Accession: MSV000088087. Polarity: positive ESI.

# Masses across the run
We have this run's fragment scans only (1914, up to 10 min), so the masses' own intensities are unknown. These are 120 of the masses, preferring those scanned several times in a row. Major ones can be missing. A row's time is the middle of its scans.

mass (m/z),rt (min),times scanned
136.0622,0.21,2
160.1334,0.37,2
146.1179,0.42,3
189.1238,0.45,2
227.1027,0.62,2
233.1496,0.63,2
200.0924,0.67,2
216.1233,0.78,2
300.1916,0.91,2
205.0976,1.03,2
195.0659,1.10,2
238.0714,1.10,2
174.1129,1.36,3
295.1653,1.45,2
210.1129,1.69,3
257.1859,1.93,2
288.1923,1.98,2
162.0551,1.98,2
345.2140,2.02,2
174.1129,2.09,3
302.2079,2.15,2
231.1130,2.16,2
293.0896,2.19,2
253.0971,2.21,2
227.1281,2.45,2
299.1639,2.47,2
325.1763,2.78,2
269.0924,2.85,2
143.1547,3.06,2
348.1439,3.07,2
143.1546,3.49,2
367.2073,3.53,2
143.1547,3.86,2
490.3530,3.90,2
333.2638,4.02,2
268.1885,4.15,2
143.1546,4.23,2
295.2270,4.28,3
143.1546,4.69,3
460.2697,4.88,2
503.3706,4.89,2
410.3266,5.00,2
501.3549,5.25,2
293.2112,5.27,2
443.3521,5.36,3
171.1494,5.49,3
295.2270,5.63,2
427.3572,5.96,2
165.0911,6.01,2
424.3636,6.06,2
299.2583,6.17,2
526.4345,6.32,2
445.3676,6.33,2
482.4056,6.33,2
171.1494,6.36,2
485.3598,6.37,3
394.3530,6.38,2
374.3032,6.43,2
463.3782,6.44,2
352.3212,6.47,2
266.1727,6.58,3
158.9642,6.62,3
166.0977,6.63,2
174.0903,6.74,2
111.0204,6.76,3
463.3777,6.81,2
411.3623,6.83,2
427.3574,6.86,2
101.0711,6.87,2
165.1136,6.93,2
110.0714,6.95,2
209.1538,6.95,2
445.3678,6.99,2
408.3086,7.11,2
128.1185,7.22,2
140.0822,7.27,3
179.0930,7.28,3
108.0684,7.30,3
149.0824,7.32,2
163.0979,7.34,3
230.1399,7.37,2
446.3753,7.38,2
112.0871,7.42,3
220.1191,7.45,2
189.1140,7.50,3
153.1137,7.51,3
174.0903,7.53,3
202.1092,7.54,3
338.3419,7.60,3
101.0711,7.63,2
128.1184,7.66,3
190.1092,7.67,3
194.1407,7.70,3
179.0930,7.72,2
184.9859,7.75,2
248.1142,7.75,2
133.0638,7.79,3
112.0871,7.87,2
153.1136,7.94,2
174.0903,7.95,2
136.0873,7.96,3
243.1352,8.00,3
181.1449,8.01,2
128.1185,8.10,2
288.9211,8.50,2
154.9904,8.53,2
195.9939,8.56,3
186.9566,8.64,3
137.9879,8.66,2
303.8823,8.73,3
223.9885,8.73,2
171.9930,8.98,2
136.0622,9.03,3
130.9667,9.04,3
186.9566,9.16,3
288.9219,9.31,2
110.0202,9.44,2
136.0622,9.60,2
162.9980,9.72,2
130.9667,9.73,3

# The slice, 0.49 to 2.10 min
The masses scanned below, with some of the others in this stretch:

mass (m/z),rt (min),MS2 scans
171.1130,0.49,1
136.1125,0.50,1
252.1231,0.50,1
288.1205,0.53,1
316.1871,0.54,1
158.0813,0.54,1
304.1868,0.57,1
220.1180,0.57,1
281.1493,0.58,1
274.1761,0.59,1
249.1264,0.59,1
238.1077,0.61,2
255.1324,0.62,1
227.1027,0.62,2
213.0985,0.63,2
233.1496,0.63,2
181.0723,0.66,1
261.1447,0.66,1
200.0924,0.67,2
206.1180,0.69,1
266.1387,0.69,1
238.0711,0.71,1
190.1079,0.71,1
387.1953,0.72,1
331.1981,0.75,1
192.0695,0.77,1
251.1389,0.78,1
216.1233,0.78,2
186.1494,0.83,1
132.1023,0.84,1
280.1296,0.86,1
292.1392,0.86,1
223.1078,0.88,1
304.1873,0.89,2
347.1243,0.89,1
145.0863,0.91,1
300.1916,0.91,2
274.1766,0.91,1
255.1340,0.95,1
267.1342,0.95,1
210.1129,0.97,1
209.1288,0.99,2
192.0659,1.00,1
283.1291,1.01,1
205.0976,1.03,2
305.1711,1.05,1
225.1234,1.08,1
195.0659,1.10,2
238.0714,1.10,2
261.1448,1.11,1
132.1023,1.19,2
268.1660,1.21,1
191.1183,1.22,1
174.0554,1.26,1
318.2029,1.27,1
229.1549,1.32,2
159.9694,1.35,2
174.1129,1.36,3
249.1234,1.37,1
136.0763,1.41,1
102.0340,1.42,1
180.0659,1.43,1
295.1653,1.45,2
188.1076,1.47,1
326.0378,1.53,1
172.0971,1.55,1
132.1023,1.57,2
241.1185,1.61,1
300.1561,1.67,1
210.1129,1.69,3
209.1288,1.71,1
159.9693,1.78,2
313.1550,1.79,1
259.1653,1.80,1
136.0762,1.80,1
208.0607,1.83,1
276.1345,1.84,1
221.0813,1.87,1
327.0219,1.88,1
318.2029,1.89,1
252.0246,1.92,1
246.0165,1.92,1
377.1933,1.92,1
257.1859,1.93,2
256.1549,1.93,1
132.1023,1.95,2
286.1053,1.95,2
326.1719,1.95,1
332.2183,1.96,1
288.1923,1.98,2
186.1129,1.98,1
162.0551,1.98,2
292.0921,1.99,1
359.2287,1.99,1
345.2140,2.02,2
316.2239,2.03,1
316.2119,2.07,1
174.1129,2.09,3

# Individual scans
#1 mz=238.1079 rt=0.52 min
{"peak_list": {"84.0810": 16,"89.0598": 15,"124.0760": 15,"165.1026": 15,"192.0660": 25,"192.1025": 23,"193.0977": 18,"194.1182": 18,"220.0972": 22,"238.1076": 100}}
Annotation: Ion formula probably C12H16NO4+.
Assigned peaks: 84.0810 C5H10N+ loss of C7H6O4; 89.0598 C4H9O2+ loss of C8H7NO2; 124.0760 C7H10NO+ loss of C5H6O3; 192.0660 C10H10NO3+ loss of C2H6O; 192.1025 C11H14NO2+ loss of CH2O2; 194.1182 C11H16NO2+ loss of CO2; 220.0972 C12H14NO3+ loss of H2O; 238.1076 C12H16NO4+ precursor

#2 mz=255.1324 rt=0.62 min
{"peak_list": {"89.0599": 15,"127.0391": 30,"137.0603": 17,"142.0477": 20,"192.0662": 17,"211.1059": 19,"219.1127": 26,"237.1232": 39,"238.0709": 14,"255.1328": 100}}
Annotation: Ion formula probably C10H20N2NaO4+.
Assigned peaks: 89.0599 C4H9O2+ loss of C6H11N2NaO2; 127.0391 C6H7O3+; 137.0603 C8H9O2+; 142.0477 C4H9NNaO3+ loss of C6H11NO; 211.1059 C8H16N2NaO3+ loss of C2H4O; 255.1328 C10H20N2NaO4+ precursor

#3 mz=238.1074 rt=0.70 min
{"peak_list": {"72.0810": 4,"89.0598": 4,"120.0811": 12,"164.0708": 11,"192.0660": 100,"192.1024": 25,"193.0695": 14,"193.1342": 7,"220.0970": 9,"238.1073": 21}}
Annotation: Ion C12H16NO4+, likely [M+H]+ of C12H15NO4; structure open.
Assigned peaks: 72.0810 C4H10N+ loss of C8H6O4; 89.0598 C4H9O2+ loss of C8H7NO2; 120.0811 C8H10N+ loss of C4H6O4; 164.0708 C9H10NO2+ loss of C3H6O2; 192.0660 C10H10NO3+ loss of C2H6O; 192.1024 C11H14NO2+ loss of CH2O2; 220.0970 C12H14NO3+ loss of H2O; 238.1073 C12H16NO4+ precursor

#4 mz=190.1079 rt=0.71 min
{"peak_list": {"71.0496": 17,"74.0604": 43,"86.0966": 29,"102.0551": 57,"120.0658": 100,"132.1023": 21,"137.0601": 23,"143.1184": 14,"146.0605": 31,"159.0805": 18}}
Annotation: Ion formula C8H16NO4+; adduct and structure open.
Assigned peaks: 71.0496 C4H7O+ loss of C4H9NO3; 74.0604 C3H8NO+ loss of C5H8O3; 86.0966 C5H12N+ loss of C3H4O4; 102.0551 C4H8NO2+ loss of C4H8O2; 120.0658 C4H10NO3+ loss of C4H6O; 132.1023 C6H14NO2+ loss of C2H2O2; 137.0601 C8H9O2+ loss of 2 H2O + NH3

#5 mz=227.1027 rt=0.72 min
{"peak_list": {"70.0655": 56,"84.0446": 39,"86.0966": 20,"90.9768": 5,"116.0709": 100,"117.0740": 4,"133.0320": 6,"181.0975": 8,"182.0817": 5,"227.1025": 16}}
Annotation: Ion C10H15N2O4+, likely [M+H]+ of C10H14N2O4; structure open.
Candidates for C10H14N2O4 [M+H]+, with the chance of each: 0.20 PyroGlu-Pro, O=C1CCC(C(=O)N2CCCC2C(=O)O)N1; 0.06 O=C(O)C1CCC(=O)N1C(=O)C1CCCN1; 0.74 something else
Assigned peaks: 70.0655 C4H8N+ loss of C6H7NO4; 84.0446 C4H6NO+ loss of C6H9NO3; 86.0966 C5H12N+ loss of C5H3NO4; 116.0709 C5H10NO2+ loss of C5H5NO2; 181.0975 C9H13N2O2+ loss of CH2O2; 182.0817 C9H12NO3+ loss of CH3NO; 227.1025 C10H15N2O4+ precursor

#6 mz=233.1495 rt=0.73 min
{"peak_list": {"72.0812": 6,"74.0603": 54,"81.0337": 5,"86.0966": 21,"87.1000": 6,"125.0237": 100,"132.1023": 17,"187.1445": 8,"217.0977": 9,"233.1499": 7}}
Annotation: Ion C10H21N2O4+, likely [M+H]+ of C10H20N2O4; structure open.
Assigned peaks: 72.0812 C4H10N+ loss of C6H11NO4; 74.0603 C3H8NO+ loss of C7H13NO3; 81.0337 C5H5O+; 86.0966 C5H12N+ loss of C5H9NO4; 125.0237 C6H5O3+; 132.1023 C6H14NO2+ loss of C4H7NO2; 187.1445 C9H19N2O2+ loss of CH2O2; 233.1499 C10H21N2O4+ precursor

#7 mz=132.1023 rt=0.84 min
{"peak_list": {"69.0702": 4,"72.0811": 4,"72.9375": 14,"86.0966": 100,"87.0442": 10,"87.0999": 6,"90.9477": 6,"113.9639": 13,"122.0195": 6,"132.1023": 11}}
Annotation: Ion formula C6H14NO2+; adduct and structure open. Class: Carboxylic acids and derivatives. Possibly formed in the source.
Assigned peaks: 69.0702 C5H9+ loss of CH5NO2; 86.0966 C5H12N+ loss of CH2O2; 87.0442 C4H7O2+ loss of C2H7N; 132.1023 C6H14NO2+ precursor

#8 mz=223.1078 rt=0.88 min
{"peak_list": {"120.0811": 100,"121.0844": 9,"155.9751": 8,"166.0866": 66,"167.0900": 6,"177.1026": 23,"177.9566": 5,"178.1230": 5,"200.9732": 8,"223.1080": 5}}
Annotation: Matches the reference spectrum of Glycyl-L-phenylalanine. Formula C11H14N2O3, ion [M+H]+, structure NCC(=O)NC(Cc1ccccc1)C(=O)O.
Assigned peaks: 120.0811 C8H10N+ phenylalanine immonium; 166.0866 C9H12NO2+ from *NC(Cc1ccccc1)C(=O)O; 177.1026 C10H13N2O+ loss of CH2O2; 223.1080 C11H15N2O3+ precursor

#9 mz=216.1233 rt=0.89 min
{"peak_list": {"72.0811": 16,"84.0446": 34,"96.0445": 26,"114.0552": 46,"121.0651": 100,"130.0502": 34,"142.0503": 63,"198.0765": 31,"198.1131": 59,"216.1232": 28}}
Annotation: Ion C10H18NO4+, likely [M+H]+ of C10H17NO4; structure open.
Candidates for C10H17NO4 [M+H]+, with the chance of each: 0.42 CC(C)(O)CCN1C(=O)CCC1C(=O)O; 0.58 something else
Assigned peaks: 72.0811 C4H10N+ loss of C6H8O4; 84.0446 C4H6NO+ loss of C6H12O3; 96.0445 C5H6NO+ loss of C5H12O3; 114.0552 C5H8NO2+ loss of C5H10O2; 121.0651 C8H9O+; 130.0502 C5H8NO3+ loss of C5H10O; 142.0503 C6H8NO3+ loss of C4H10O; 198.1131 C10H16NO3+ loss of H2O; 216.1232 C10H18NO4+ precursor

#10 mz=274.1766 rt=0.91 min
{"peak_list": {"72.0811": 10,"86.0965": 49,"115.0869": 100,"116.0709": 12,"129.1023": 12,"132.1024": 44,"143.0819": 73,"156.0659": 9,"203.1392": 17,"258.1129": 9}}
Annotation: Ion C12H24N3O4+, likely [M+H]+ of C12H23N3O4; structure open.
Assigned peaks: 72.0811 C4H10N+; 86.0965 C5H12N+ loss of C7H12N2O4; 115.0869 C5H11N2O+ loss of C7H13NO3; 116.0709 C5H10NO2+ loss of C7H14N2O2; 129.1023 C6H13N2O+ loss of C6H11NO3; 132.1024 C6H14NO2+ loss of C6H10N2O2; 143.0819 C6H11N2O2+ loss of C6H13NO2; 156.0659 C7H10NO3+ loss of C5H14N2O; 203.1392 C9H19N2O3+ loss of C3H5NO

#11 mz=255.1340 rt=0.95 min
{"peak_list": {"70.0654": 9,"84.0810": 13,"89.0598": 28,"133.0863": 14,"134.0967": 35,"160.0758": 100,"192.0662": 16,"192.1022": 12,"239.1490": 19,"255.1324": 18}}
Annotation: Ion formula probably C12H19N2O4+.
Assigned peaks: 70.0654 C4H8N+ loss of C8H11NO4; 84.0810 C5H10N+ loss of C7H9NO4; 89.0598 C4H9O2+ loss of C8H10N2O2; 133.0863 C6H13O3+ loss of C6H6N2O; 134.0967 C9H12N+ loss of C3H7NO4; 160.0758 C10H10NO+; 192.0662 C10H10NO3+; 192.1022 C11H14NO2+ loss of CH5NO2; 255.1324 C12H19N2O4+ precursor

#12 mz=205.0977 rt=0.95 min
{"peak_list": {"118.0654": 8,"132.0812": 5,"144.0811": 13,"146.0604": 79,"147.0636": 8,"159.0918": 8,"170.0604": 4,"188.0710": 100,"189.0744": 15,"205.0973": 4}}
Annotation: Neutral formula C11H12N2O2 ([M+H]+); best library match Tryptophan, SMILES NC(Cc1c[nH]c2ccccc12)C(=O)O. Alternative with the same formula: O=C(O)CNCc1c[nH]c2ccccc12.
Assigned peaks: 118.0654 C8H8N+ loss of C3H5NO2; 132.0812 C9H10N+ loss of C2H3NO2; 144.0811 C10H10N+ loss of CH3NO2; 146.0604 C9H8NO+ loss of C2H5NO; 159.0918 C10H11N2+ loss of CH2O2; 170.0604 C11H8NO+ loss of H2O + NH3; 188.0710 C11H10NO2+ loss of NH3; 205.0973 C11H13N2O2+ precursor

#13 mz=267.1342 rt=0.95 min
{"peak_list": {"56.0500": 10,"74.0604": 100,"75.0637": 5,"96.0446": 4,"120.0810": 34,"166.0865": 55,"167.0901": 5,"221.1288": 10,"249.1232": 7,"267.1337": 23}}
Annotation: Neutral formula C13H18N2O4 ([M+H]+); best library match H-Thr-Phe-OH, SMILES CC(O)C(N)C(=O)NC(Cc1ccccc1)C(=O)O.
Assigned peaks: 56.0500 C3H6N+; 74.0604 C3H8NO+ loss of C10H11NO3; 120.0810 C8H10N+ phenylalanine immonium; 166.0865 C9H12NO2+ from *NC(Cc1ccccc1)C(=O)O; 221.1288 C12H17N2O2+ loss of CH2O2; 249.1232 C13H17N2O3+ loss of H2O; 267.1337 C13H19N2O4+ precursor

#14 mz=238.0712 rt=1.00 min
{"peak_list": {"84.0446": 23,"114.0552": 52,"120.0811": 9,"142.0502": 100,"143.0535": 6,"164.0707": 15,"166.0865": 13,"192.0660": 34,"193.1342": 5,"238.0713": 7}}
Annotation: Ion formula C11H12NO5+; adduct and structure open. Class: Carboxylic acids and derivatives.
Assigned peaks: 84.0446 C4H6NO+ loss of C7H6O4; 114.0552 C5H8NO2+ loss of C6H4O3; 120.0811 C8H10N+ loss of C3H2O5; 142.0502 C6H8NO3+ loss of C5H4O2; 164.0707 C9H10NO2+ loss of C2H2O3; 166.0865 C9H12NO2+ loss of C2O3; 192.0660 C10H10NO3+ loss of CH2O2; 238.0713 C11H12NO5+ precursor

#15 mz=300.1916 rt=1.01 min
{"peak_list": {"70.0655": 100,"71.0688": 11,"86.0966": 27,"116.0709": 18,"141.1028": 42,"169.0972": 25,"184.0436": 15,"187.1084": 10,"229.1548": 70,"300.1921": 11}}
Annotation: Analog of diprotin A (CCC(C)C(N)C(=O)N1CCCC1C(=O)NC(C(=O)O)C(C)CC); mass difference -42.0470, -C3H6. Ion C14H26N3O4+, neutral C14H25N3O4. Treat the relationship as a lead only.
Assigned peaks: 70.0655 C4H8N+; 86.0966 C5H12N+; 116.0709 C5H10NO2+ loss of C9H16N2O2; 141.1028 C7H13N2O+ loss of C7H13NO3; 169.0972 C8H13N2O2+ loss of C6H13NO2; 187.1084 C8H15N2O3+ loss of C6H11NO; 229.1548 C11H21N2O3+ loss of C3H5NO; 300.1921 C14H26N3O4+ precursor

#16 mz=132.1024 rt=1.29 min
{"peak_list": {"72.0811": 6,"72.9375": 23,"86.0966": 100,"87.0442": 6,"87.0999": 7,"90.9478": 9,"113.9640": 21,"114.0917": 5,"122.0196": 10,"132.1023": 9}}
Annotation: Ion C6H14NO2+, likely [M+H]+ of C6H13NO2; structure open.
Candidates for C6H13NO2 [M+H]+, with the chance of each: 0.29 Leucine, CC(C)CC(N)C(=O)O; 0.12 Isoleucine, CCC(C)C(N)C(=O)O; 0.05 Norleucine, CCCCC(N)C(=O)O; 0.54 something else
Assigned peaks: 72.0811 C4H10N+ loss of C2H4O2; 86.0966 C5H12N+ loss of CH2O2; 87.0442 C4H7O2+ loss of C2H7N; 114.0917 C6H12NO+ loss of H2O; 132.1023 C6H14NO2+ precursor

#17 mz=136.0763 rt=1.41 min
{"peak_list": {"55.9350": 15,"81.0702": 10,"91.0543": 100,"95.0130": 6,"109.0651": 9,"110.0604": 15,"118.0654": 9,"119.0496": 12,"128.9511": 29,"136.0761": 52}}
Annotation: Ion formula C8H10NO+; adduct and structure open.
Assigned peaks: 81.0702 C6H9+ loss of C2HNO; 91.0543 C7H7+ loss of CH3NO; 109.0651 C7H9O+ loss of HCN; 110.0604 C6H8NO+ loss of C2H2; 118.0654 C8H8N+ loss of H2O; 119.0496 C8H7O+ loss of NH3; 136.0761 C8H10NO+ precursor

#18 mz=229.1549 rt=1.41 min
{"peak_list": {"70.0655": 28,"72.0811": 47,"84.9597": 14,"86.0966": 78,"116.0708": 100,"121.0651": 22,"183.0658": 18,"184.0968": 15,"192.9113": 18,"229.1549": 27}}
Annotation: Ion C11H21N2O3+, likely [M+H]+ of C11H20N2O3; structure open.
Candidates for C11H20N2O3 [M+H]+, with the chance of each: 0.13 Leucylproline, CC(C)CC(N)C(=O)N1CCCC1C(=O)O; 0.87 something else
Assigned peaks: 70.0655 C4H8N+ loss of C7H13NO3; 72.0811 C4H10N+ loss of C7H11NO3; 86.0966 C5H12N+ loss of C6H9NO3; 116.0708 C5H10NO2+ loss of C6H11NO; 121.0651 C8H9O+; 184.0968 C9H14NO3+ loss of C2H7N; 229.1549 C11H21N2O3+ precursor

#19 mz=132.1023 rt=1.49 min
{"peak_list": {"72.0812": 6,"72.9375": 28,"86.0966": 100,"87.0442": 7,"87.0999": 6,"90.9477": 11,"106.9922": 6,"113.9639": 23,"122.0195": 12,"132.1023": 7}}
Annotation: Ion C6H14NO2+, likely [M+H]+ of C6H13NO2; structure open.
Candidates for C6H13NO2 [M+H]+, with the chance of each: 0.29 Leucine, CC(C)CC(N)C(=O)O; 0.12 Isoleucine, CCC(C)C(N)C(=O)O; 0.05 Norleucine, CCCCC(N)C(=O)O; 0.54 something else
Assigned peaks: 72.0812 C4H10N+ loss of C2H4O2; 86.0966 C5H12N+ loss of CH2O2; 87.0442 C4H7O2+ loss of C2H7N; 132.1023 C6H14NO2+ precursor

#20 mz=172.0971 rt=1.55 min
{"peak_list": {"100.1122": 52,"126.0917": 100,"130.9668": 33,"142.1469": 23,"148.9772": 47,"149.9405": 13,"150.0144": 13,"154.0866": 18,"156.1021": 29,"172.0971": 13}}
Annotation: Ion formula C8H14NO3+; adduct and structure open.
Assigned peaks: 100.1122 C6H14N+ loss of C2O3; 126.0917 C7H12NO+ loss of CH2O2; 154.0866 C8H12NO2+ loss of H2O; 172.0971 C8H14NO3+ precursor

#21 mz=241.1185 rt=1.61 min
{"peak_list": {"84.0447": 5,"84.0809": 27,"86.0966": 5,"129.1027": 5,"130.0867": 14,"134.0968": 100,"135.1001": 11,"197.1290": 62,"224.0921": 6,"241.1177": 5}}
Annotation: Ion C11H17N2O4+, likely [M+H]+ of C11H16N2O4; structure open. Class: Carboxylic acids and derivatives.
Candidates for C11H16N2O4 [M+H]+, with the chance of each: 0.12 NC(CCCCn1cccc1C(=O)O)C(=O)O (in silico); 0.88 something else
Assigned peaks: 84.0447 C4H6NO+ loss of C7H11NO3; 84.0809 C5H10N+ loss of C6H7NO4; 86.0966 C5H12N+ loss of C6H5NO4; 129.1027 C6H13N2O+ loss of C5H4O3; 130.0867 C6H12NO2+ loss of C5H5NO2; 134.0968 C9H12N+ loss of C2H5NO4; 197.1290 C10H17N2O2+ loss of CO2; 224.0921 C11H14NO4+ loss of NH3; 241.1177 C11H17N2O4+ precursor

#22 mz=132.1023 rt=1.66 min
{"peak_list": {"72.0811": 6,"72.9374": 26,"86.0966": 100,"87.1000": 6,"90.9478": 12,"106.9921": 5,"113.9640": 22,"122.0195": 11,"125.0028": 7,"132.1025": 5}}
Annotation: Ion C6H14NO2+, likely [M+H]+ of C6H13NO2; structure open.
Candidates for C6H13NO2 [M+H]+, with the chance of each: 0.29 Leucine, CC(C)CC(N)C(=O)O; 0.12 Isoleucine, CCC(C)C(N)C(=O)O; 0.05 Norleucine, CCCCC(N)C(=O)O; 0.54 something else
Assigned peaks: 72.0811 C4H10N+ loss of C2H4O2; 86.0966 C5H12N+ loss of CH2O2; 132.1025 C6H14NO2+ precursor

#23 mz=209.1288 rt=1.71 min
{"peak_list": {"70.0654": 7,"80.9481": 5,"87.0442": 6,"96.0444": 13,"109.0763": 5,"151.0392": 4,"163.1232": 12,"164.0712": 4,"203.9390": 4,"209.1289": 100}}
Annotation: Ion formula C11H17N2O2+; adduct and structure open.
Assigned peaks: 70.0654 C4H8N+ loss of C7H9NO2; 87.0442 C4H7O2+ loss of C7H10N2; 96.0444 C5H6NO+ loss of C6H11NO; 109.0763 C6H9N2+ loss of C5H8O2; 163.1232 C10H15N2+ loss of CH2O2; 164.0712 C9H10NO2+ loss of C2H7N; 209.1289 C11H17N2O2+ precursor

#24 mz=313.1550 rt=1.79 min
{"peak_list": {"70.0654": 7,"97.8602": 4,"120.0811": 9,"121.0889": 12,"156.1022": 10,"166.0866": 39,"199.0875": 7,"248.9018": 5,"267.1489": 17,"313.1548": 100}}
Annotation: Ion C18H21N2O3+, likely [M+H]+ of C18H20N2O3; structure open. Class: Carboxylic acids and derivatives.
Assigned peaks: 70.0654 C4H8N+; 120.0811 C8H10N+ loss of C10H11NO3; 121.0889 C8H11N+•; 156.1022 C8H14NO2+ loss of C10H7NO; 166.0866 C9H12NO2+ loss of C9H9NO; 199.0875 C12H11N2O+ loss of C6H10O2; 267.1489 C17H19N2O+ loss of CH2O2; 313.1548 C18H21N2O3+ precursor

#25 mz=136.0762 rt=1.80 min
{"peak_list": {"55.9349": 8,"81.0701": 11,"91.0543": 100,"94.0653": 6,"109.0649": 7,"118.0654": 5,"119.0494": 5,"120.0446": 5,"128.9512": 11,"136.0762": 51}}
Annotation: Ion formula C8H10NO+; adduct and structure open.
Assigned peaks: 81.0701 C6H9+ loss of C2HNO; 91.0543 C7H7+ loss of CH3NO; 94.0653 C6H8N+ loss of C2H2O; 109.0649 C7H9O+ loss of HCN; 118.0654 C8H8N+ loss of H2O; 119.0494 C8H7O+ loss of NH3; 120.0446 C7H6NO+ loss of CH4; 136.0762 C8H10NO+ precursor

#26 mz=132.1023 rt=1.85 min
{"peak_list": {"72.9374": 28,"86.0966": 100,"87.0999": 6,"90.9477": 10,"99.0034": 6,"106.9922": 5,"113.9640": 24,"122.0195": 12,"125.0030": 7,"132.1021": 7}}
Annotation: Ion C6H14NO2+, likely [M+H]+ of C6H13NO2; structure open. Class: Carboxylic acids and derivatives.
Candidates for C6H13NO2 [M+H]+, with the chance of each: 0.29 Leucine, CC(C)CC(N)C(=O)O; 0.12 Isoleucine, CCC(C)C(N)C(=O)O; 0.05 Norleucine, CCCCC(N)C(=O)O; 0.54 something else
Assigned peaks: 86.0966 C5H12N+ loss of CH2O2; 132.1021 C6H14NO2+ precursor

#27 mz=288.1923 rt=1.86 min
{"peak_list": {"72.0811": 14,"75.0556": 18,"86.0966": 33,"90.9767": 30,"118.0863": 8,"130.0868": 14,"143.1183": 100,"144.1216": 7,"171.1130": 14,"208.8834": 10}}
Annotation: Ion C13H26N3O4+, likely [M+H]+ of C13H25N3O4; structure open.
Candidates for C13H25N3O4 [M+H]+, with the chance of each: 0.21 Gly-Ile-Val, CCC(C)C(NC(=O)CN)C(=O)NC(C(=O)O)C(C)C; 0.10 Gly-Leu-Val, CC(C)CC(NC(=O)CN)C(=O)NC(C(=O)O)C(C)C; 0.69 something else
Assigned peaks: 72.0811 C4H10N+; 75.0556 C2H7N2O+; 86.0966 C5H12N+; 118.0863 C5H12NO2+ loss of C8H14N2O2; 130.0868 C6H12NO2+ loss of C7H14N2O2; 143.1183 C7H15N2O+ loss of C6H11NO3; 171.1130 C8H15N2O2+ loss of C5H11NO2

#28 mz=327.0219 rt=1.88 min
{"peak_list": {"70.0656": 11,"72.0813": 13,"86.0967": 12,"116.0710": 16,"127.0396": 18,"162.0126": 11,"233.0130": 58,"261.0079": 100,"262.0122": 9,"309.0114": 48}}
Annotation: [M+H]+ of C11H10N4O4S2, probably Hirudonucleodisulfide b, CSc1c(C(O)CO)sc2nc3[nH]c(=O)[nH]c(=O)c3nc12. Class: Pteridines and derivatives.
Candidates for C11H10N4O4S2 [M+H]+, with the chance of each: 0.72 Hirudonucleodisulfide b, CSc1c(C(O)CO)sc2nc3[nH]c(=O)[nH]c(=O)c3nc12; 0.28 something else
Assigned peaks: 127.0396 C6H7O3+ loss of C5H4N4OS2; 162.0126 C7H4N3S+ loss of C4H7NO4S; 233.0130 C9H5N4O2S+ loss of C2H6O2S; 309.0114 C11H9N4O3S2+ loss of H2O

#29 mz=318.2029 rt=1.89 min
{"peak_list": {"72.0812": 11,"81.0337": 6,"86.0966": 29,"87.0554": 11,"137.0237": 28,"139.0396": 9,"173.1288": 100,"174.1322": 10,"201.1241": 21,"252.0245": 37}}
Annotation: Ion C14H28N3O5+, likely [M+H]+ of C14H27N3O5; structure open.
Candidates for C14H27N3O5 [M+H]+, with the chance of each: 0.35 Ser-Ile-Val, CCC(C)C(NC(=O)C(N)CO)C(=O)NC(C(=O)O)C(C)C; 0.11 Ser-Leu-Val, CC(C)CC(NC(=O)C(N)CO)C(=O)NC(C(=O)O)C(C)C; 0.54 something else
Assigned peaks: 72.0812 C4H10N+; 81.0337 C5H5O+; 86.0966 C5H12N+; 87.0554 C3H7N2O+; 137.0237 C7H5O3+; 139.0396 C7H7O3+; 173.1288 C8H17N2O2+ loss of C6H11NO3; 201.1241 C9H17N2O3+ loss of C5H11NO2

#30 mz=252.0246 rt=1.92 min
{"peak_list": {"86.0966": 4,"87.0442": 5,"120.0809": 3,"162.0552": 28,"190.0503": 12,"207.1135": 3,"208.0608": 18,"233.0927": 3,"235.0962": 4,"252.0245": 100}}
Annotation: Unknown.

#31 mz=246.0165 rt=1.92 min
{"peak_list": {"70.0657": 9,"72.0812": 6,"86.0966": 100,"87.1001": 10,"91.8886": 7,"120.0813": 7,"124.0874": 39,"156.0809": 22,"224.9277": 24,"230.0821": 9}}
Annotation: Low-mass fragments fit 70.0657 C4H8N+.

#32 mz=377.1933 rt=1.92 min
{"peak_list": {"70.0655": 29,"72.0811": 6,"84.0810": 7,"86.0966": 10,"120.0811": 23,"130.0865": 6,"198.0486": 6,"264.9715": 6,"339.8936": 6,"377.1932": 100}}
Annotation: Low-mass fragments fit 130.0865 C6H12NO2+, 120.0811 C8H10N+, 86.0966 C5H12N+, 84.0810 C5H10N+, 72.0811 C4H10N+, 70.0655 C4H8N+. Often a marker: 120.0811 (phenylalanine immonium), 86.0966 (leucine or isoleucine immonium), 84.0810 (lysine or pipecolate immonium); isomers are possible.

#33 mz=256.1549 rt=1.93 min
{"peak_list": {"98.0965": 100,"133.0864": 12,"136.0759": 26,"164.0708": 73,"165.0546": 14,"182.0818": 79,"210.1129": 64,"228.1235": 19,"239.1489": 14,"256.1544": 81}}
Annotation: Ion formula probably C13H22NO4+.
Assigned peaks: 98.0965 C6H12N+ loss of C7H10O4; 133.0864 C6H13O3+ loss of C7H9NO; 136.0759 C8H10NO+ loss of C5H12O3; 182.0818 C9H12NO3+ loss of C4H10O; 210.1129 C11H16NO3+ loss of C2H6O; 228.1235 C11H18NO4+ loss of C2H4; 256.1544 C13H22NO4+ precursor

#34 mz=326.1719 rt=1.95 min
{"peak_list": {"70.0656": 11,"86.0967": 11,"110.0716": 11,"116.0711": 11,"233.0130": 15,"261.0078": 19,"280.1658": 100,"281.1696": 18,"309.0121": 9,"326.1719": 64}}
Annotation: Ion C15H24N3O5+, likely [M+H]+ of C15H23N3O5; structure open.
Candidates for C15H23N3O5 [M+H]+, with the chance of each: 0.13 O=C(O)CCCCCCCC(=O)NC(Cc1cnc[nH]1)C(=O)O (in silico); 0.87 something else
Assigned peaks: 70.0656 C4H8N+; 86.0967 C5H12N+; 110.0716 C5H8N3+; 116.0711 C5H10NO2+; 280.1658 C14H22N3O3+ loss of CH2O2; 326.1719 C15H24N3O5+ precursor

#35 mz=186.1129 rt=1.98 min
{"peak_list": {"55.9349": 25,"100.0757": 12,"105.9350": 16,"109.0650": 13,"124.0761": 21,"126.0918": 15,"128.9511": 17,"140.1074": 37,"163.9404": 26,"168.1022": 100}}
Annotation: Ion C9H16NO3+, likely [M+H]+ of C9H15NO3; structure open.
Assigned peaks: 100.0757 C5H10NO+ loss of C4H6O2; 109.0650 C7H9O+ loss of C2H7NO2; 124.0761 C7H10NO+ loss of C2H6O2; 126.0918 C7H12NO+ loss of C2H4O2; 140.1074 C8H14NO+ loss of CH2O2; 168.1022 C9H14NO2+ loss of H2O

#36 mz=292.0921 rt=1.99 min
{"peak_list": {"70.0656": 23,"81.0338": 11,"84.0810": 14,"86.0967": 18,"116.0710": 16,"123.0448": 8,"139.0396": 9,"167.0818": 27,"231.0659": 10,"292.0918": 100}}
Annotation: Low-mass fragments fit 167.0818 C8H11N2O2+, 139.0396 C7H7O3+, 116.0710 C5H10NO2+, 86.0967 C5H12N+, 84.0810 C5H10N+, 81.0338 C5H5O+, 70.0656 C4H8N+. Often a marker: 86.0967 (leucine or isoleucine immonium), 84.0810 (lysine or pipecolate immonium), 70.0656 (proline immonium); isomers are possible.

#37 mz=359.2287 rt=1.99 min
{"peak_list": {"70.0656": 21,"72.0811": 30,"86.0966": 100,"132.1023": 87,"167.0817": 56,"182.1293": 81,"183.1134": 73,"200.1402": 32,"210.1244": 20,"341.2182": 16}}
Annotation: [M+H]+ of C16H30N4O5; a weak lead is Gln-Val-Leu, CC(C)CC(NC(=O)C(NC(=O)C(N)CCC(N)=O)C(C)C)C(=O)O or something close to it.
Candidates for C16H30N4O5 [M+H]+, with the chance of each: 0.33 Gln-Val-Leu, CC(C)CC(NC(=O)C(NC(=O)C(N)CCC(N)=O)C(C)C)C(=O)O; 0.12 Gln-Val-Ile, CCC(C)C(NC(=O)C(NC(=O)C(N)CCC(N)=O)C(C)C)C(=O)O; 0.55 something else
Assigned peaks: 70.0656 C4H8N+; 72.0811 C4H10N+; 86.0966 C5H12N+; 132.1023 C6H14NO2+; 167.0817 C8H11N2O2+ loss of C8H20N2O3; 182.1293 C9H16N3O+ loss of C7H15NO4; 183.1134 C9H15N2O2+ loss of C7H16N2O3; 200.1402 C9H18N3O2+ loss of C7H13NO3; 210.1244 C10H16N3O2+ loss of C6H15NO3; 341.2182 C16H29N4O4+ loss of H2O

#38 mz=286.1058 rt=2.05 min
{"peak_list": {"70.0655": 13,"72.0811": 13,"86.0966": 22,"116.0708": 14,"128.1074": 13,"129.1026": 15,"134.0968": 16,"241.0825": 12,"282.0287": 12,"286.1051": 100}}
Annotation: Low-mass fragments fit 134.0968 C9H12N+, 129.1026 C6H13N2O+, 128.1074 C7H14NO+, 116.0708 C5H10NO2+, 86.0966 C5H12N+, 72.0811 C4H10N+, 70.0655 C4H8N+. Often a marker: 86.0966 (leucine or isoleucine immonium), 70.0655 (proline immonium); isomers are possible.

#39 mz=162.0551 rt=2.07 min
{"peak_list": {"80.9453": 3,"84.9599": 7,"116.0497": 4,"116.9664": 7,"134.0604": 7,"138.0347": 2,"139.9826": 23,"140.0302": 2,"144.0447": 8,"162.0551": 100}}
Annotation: Reads as magnesium adduct ion (MgC3H12N3OS+).

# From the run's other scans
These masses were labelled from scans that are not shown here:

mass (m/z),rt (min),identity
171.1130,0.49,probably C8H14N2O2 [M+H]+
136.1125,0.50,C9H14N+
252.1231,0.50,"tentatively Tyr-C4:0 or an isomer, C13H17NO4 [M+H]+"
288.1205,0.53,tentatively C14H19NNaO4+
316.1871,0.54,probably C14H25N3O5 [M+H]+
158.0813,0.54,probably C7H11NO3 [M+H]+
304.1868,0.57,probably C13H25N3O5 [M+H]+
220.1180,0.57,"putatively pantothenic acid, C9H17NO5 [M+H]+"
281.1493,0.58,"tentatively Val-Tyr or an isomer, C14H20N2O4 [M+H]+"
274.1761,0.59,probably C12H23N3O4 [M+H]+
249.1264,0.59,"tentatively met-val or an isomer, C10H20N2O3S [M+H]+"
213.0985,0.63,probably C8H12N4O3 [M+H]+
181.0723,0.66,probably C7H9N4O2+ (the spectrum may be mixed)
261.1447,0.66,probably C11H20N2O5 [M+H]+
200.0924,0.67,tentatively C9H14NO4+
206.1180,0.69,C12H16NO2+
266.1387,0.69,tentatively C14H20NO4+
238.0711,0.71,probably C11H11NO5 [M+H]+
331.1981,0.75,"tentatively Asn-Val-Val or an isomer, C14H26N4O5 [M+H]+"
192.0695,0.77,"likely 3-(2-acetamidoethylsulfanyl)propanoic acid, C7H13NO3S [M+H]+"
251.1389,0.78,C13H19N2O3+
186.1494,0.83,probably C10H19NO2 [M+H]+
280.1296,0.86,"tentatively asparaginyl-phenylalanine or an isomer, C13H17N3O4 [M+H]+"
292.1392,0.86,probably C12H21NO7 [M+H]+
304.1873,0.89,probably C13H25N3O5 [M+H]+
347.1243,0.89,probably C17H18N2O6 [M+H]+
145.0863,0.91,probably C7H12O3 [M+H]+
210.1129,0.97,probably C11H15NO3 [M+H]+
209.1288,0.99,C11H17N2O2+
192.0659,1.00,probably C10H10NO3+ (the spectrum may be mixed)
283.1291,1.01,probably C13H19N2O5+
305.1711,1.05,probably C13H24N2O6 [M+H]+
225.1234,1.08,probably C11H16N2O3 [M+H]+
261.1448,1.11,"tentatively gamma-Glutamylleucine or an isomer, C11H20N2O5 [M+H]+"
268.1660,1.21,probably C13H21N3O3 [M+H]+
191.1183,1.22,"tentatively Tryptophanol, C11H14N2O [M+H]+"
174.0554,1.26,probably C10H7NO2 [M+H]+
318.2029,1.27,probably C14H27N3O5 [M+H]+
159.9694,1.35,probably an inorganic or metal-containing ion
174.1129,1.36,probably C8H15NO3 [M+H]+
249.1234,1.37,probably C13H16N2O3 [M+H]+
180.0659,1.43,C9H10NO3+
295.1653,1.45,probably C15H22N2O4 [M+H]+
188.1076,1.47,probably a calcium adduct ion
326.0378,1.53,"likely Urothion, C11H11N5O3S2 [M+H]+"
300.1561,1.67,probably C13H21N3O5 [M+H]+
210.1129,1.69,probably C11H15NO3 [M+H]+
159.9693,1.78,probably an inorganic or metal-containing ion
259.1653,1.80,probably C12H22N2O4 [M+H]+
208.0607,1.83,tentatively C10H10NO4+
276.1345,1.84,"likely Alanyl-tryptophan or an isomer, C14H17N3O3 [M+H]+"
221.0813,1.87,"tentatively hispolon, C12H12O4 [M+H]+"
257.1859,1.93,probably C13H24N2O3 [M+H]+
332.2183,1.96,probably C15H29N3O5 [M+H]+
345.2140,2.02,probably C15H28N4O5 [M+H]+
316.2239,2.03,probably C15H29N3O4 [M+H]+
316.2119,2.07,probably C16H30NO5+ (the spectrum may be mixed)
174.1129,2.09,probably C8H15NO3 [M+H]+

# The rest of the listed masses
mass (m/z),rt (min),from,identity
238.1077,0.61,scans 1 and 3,probably C12H15NO4 [M+H]+
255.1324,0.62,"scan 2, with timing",probably [M+Na]+ of the molecule that gives 233.1496 (C10H20N2O4)
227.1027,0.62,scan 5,probably C10H14N2O4 [M+H]+
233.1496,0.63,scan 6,probably C10H20N2O4 [M+H]+
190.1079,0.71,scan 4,C8H16NO4+
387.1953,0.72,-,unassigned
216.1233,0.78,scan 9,probably C10H17NO4 [M+H]+
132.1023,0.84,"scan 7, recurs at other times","C6H14NO2+ (perhaps background, or a peak's tail)"
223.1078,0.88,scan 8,"putatively Glycyl-L-phenylalanine, C11H14N2O3 [M+H]+"
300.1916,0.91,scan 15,C14H26N3O4+
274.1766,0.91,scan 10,probably C12H23N3O4 [M+H]+
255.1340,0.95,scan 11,tentatively C12H19N2O4+
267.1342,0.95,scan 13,"putatively H-Thr-Phe-OH, C13H18N2O4 [M+H]+"
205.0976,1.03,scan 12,"putatively Tryptophan or an isomer, C11H12N2O2 [M+H]+"
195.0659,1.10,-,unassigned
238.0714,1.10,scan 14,C11H12NO5+
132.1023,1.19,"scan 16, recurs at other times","probably C6H13NO2 [M+H]+ (perhaps background, or a peak's tail)"
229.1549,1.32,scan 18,probably C11H20N2O3 [M+H]+
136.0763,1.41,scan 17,C8H10NO+
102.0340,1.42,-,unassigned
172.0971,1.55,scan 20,C8H14NO3+
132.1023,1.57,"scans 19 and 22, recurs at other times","probably C6H13NO2 [M+H]+ (perhaps background, or a peak's tail)"
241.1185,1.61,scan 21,probably C11H16N2O4 [M+H]+
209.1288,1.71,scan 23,C11H17N2O2+
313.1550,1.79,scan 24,probably C18H20N2O3 [M+H]+
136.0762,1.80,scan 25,C8H10NO+
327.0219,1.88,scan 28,"likely Hirudonucleodisulfide b, C11H10N4O4S2 [M+H]+"
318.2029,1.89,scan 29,probably C14H27N3O5 [M+H]+
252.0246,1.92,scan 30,unassigned
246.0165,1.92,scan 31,unassigned
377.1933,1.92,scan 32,unassigned
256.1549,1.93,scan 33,tentatively C13H22NO4+
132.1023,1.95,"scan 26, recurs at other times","probably C6H13NO2 [M+H]+ (perhaps background, or a peak's tail)"
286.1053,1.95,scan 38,unassigned
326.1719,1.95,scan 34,probably C15H23N3O5 [M+H]+
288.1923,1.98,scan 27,probably C13H25N3O4 [M+H]+
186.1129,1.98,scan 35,probably C9H15NO3 [M+H]+
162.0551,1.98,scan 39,probably a magnesium adduct ion
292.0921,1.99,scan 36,unassigned
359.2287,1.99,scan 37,"tentatively Gln-Val-Leu or an isomer, C16H30N4O5 [M+H]+"

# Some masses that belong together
- At 0.63 min, 2 masses probably come from one molecule, C10H20N2O4: 233.1496 [M+H]+ and 255.1324 [M+Na]+.